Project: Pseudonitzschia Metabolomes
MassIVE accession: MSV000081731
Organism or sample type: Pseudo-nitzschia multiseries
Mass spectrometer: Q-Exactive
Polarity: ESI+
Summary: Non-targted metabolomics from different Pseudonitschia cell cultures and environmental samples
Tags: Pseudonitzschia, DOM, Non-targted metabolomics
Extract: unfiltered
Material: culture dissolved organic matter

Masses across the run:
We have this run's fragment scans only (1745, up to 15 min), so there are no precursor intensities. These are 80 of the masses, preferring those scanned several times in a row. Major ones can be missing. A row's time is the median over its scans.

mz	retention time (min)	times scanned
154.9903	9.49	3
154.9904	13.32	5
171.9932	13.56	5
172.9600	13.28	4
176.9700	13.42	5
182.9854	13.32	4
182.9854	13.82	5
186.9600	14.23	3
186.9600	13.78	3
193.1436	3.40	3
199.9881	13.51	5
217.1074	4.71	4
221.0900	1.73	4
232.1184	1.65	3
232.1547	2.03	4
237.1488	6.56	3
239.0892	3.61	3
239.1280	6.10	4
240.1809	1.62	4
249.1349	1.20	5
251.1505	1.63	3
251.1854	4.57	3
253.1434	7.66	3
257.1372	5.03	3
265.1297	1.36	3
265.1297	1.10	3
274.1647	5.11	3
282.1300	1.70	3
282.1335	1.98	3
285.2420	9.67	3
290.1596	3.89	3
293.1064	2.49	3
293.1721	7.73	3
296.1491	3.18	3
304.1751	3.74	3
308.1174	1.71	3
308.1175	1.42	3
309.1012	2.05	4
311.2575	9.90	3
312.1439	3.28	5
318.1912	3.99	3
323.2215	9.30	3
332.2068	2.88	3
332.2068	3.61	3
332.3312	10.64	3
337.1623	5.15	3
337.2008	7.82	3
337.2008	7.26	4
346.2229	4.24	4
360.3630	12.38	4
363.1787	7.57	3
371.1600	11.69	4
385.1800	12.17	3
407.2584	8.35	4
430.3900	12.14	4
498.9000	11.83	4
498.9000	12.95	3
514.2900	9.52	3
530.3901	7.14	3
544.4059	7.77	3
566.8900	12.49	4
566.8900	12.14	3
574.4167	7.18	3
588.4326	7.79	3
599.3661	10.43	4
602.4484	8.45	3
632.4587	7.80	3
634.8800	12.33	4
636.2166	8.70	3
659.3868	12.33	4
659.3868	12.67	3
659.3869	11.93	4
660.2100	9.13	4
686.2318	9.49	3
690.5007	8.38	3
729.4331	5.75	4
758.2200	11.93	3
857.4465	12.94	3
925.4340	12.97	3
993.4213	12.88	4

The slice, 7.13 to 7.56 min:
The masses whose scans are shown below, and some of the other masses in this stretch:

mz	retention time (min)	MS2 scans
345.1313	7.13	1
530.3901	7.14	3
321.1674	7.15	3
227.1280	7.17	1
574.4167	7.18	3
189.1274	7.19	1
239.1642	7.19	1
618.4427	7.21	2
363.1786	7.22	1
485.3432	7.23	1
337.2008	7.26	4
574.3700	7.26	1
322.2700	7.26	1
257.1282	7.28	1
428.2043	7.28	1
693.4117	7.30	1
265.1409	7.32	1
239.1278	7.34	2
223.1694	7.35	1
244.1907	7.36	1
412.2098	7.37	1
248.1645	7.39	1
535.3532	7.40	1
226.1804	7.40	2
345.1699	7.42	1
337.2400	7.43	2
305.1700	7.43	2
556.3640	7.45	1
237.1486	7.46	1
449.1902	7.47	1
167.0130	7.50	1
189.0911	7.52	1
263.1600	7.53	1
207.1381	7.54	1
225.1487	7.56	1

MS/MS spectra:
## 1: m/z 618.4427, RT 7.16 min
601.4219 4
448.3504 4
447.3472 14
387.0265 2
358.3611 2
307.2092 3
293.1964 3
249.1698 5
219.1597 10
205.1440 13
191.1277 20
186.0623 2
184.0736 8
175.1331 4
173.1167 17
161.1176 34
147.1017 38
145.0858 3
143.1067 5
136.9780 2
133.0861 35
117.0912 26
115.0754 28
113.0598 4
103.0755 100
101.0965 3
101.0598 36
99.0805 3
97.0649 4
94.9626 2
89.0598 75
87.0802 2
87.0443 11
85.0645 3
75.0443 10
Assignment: Ion C29H64NO12+, likely [M+NH4]+ of C29H60O12; structure open. Confidence 0.81. Class: Organooxygen compounds.

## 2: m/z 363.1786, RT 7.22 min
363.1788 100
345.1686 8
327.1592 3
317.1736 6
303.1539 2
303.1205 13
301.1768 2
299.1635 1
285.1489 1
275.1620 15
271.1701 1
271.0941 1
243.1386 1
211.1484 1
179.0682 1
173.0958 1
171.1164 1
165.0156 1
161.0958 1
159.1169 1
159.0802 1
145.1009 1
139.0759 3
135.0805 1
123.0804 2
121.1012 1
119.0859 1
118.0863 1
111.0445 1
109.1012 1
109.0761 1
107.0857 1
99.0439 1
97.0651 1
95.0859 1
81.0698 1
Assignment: Ion formula probably C20H27O6+. A better scan would help confirm this.

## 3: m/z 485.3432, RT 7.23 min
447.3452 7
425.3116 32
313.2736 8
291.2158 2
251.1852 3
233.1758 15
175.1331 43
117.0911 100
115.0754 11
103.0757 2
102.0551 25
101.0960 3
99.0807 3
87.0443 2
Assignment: Ion formula probably C22H49N2O9+. Confidence 0.53.

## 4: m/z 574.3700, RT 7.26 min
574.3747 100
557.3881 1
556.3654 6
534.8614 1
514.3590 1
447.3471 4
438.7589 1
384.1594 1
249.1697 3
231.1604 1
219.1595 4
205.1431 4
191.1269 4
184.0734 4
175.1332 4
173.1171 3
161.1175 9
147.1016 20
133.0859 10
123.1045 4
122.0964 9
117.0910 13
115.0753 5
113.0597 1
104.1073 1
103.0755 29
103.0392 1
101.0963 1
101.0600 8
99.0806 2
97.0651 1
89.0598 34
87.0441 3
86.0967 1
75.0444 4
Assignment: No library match. Tentative formulas, best first: C28H52N3O9+, score 0.17. Small ions: 161.1175 C8H17O3+, 122.0964 C8H12N+, 103.0755 C5H11O2+, 101.0600 C5H9O2+, 89.0598 C4H9O2+. Often a marker: 89.0598 (polyethylene glycol unit); isomers are possible.

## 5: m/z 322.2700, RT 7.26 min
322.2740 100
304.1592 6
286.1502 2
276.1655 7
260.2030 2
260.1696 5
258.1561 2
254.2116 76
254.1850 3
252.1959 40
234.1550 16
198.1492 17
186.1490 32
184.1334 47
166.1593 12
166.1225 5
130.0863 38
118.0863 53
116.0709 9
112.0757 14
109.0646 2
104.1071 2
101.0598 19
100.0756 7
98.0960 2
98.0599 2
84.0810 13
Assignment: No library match. Formula: undetermined. Small ions: 130.0863 C6H12NO2+, 118.0863 C5H12NO2+, 116.0709 C5H10NO2+, 101.0598 C5H9O2+, 84.0810 C5H10N+. Often a marker: 84.0810 (lysine or pipecolate immonium); isomers are possible.

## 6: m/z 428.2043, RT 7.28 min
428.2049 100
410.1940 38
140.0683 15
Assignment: Ion C22H31NNaO6+, likely [M+Na]+ of C22H31NO6; structure open. Confidence 0.96.

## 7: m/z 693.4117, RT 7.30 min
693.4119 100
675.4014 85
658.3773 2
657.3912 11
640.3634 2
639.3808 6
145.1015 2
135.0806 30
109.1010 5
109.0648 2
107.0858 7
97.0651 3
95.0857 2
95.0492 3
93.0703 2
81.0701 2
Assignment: Ion formula probably C40H57N2O8+. Confidence 0.51.
Chance of each structure: CNCCNCC1=CC2CC3(O)C4(CCCC15OC(=O)C=C5C24)CCC1C2(C=O)CCC(O)C4CC5C=CCC(C)C5CC(C(O)C13O)C42O as [M+H]+ 0.16 | COCCCOC1CCC2(C)C(C1)C(=O)C=C1C3(O)CCC4C(C)(O)C(O)C5OC6C(O)NC(CC6C5C)C(=O)N5CC5CC#CC12CCC43C as [M+H-H2O]+ 0.04 | something else 0.80

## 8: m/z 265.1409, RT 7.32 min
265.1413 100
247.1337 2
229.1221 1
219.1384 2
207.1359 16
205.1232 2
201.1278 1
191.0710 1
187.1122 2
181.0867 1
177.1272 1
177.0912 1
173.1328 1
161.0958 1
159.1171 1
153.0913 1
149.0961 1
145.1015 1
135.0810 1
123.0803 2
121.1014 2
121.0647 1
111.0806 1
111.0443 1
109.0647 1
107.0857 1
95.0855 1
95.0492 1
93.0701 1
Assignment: Ion C13H22NaO4+, likely [M+Na]+ of C13H22O4; structure open. A better scan would help confirm this. Confidence 0.71.

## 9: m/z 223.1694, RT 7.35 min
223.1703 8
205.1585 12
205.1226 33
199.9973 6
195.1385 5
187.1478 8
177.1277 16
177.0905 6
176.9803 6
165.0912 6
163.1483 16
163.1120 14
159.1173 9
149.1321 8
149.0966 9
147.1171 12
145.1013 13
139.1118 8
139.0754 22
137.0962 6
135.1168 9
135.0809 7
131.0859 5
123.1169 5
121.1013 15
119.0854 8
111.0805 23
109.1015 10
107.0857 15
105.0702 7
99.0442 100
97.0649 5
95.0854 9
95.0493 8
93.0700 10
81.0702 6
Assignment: Ion C14H23O2+, likely [M+H]+ of C14H22O2; structure open. Confidence 0.79.

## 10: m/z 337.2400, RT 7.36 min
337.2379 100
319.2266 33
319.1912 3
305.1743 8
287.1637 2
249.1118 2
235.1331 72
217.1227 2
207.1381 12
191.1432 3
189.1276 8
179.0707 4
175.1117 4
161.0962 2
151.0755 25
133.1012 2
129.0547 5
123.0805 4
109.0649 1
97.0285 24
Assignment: Ion formula probably C20H33O4+. Confidence 0.79.

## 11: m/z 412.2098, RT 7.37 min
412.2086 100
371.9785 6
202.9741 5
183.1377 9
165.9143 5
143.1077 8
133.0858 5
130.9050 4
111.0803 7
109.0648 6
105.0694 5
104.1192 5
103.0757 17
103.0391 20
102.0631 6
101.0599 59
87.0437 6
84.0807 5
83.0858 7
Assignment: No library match. Tentative formulas, best first: C17H35NO8P+, score 0.15. Small ions: 103.0757 C5H11O2+, 103.0391 C4H7O3+, 101.0599 C5H9O2+, 87.0437 C4H7O2+, 83.0858 C6H11+.

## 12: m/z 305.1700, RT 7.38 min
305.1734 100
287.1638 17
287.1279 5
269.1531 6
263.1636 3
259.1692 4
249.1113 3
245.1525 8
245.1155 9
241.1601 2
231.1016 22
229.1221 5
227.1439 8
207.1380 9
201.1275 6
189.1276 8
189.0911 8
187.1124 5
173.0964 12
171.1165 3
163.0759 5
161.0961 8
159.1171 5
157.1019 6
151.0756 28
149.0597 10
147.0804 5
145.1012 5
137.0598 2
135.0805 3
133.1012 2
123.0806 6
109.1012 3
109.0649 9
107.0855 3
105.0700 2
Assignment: Likely calcium adduct ion: CaC13H31NO2S+. Confidence 0.52.

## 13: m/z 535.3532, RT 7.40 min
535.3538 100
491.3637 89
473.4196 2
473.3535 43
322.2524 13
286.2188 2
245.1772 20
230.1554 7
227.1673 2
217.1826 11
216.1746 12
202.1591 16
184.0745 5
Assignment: Ion formula probably C33H47N2O4+. Confidence 0.53.

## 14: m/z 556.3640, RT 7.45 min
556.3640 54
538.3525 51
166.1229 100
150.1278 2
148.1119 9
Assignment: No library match. Tentative formulas, best first: C33H50NO6+, score 0.82; C26H55NO9P+, score 0.11. Losses from the precursor: H2O to 538.3525. Small ions: 166.1229 C10H16NO+, 148.1119 C10H14N+.

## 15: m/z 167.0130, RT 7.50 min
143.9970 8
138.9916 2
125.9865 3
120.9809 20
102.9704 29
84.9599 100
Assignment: Reads as inorganic or metal-containing ion. Confidence 0.80.

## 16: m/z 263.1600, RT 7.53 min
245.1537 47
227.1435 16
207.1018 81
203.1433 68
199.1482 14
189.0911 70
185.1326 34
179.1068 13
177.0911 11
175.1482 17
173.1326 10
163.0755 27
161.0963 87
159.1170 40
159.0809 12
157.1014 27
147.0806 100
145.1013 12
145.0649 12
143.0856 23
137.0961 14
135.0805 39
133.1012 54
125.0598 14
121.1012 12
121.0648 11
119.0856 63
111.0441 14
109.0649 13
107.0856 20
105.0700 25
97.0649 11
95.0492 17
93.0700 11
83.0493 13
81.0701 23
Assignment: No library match. Formula: undetermined. Small ions: 125.0598 C7H9O2+, 111.0441 C6H7O2+, 107.0856 C8H11+, 95.0492 C6H7O+, 81.0701 C6H9+.

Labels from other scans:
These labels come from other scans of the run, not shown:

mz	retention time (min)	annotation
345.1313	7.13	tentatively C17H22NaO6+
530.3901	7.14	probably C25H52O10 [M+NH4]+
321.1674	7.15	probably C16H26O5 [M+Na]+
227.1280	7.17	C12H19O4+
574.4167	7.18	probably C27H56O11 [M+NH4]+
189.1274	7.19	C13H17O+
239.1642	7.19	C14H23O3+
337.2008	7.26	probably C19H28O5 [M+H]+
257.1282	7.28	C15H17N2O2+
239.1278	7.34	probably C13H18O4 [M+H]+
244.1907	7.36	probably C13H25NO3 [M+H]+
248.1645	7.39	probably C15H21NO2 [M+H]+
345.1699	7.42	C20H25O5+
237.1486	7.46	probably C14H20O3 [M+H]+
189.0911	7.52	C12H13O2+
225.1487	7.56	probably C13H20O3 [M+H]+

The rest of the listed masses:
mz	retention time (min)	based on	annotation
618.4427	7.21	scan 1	probably C29H60O12 [M+NH4]+
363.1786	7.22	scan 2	tentatively C20H27O6+
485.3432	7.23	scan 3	tentatively C22H49N2O9+
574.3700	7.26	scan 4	unknown
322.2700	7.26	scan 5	unknown
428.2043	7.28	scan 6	probably C22H31NO6 [M+Na]+
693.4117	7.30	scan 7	tentatively C40H57N2O8+
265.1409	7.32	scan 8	probably C13H22O4 [M+Na]+
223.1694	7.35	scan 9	probably C14H22O2 [M+H]+
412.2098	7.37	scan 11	unknown
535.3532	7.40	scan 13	tentatively C33H47N2O4+
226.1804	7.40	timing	probably [M+H-H2O]+ of the molecule that gives 244.1907 (C13H25NO3)
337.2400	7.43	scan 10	tentatively C20H33O4+
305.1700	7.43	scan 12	probably a calcium adduct ion
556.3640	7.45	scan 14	unknown
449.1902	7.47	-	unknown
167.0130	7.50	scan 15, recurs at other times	probably an inorganic or metal-containing ion (perhaps background, or a peak's tail)
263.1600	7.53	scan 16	unknown
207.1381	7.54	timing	probably [M+H-H2O]+ of the molecule that gives 225.1487 (C13H20O3)

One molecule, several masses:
- At 7.36 min, 2 masses probably come from one molecule, C13H25NO3: 244.1907 [M+H]+ and 226.1804 [M+H-H2O]+.
- At 7.56 min, 2 masses probably come from one molecule, C13H20O3: 225.1487 [M+H]+ and 207.1381 [M+H-H2O]+.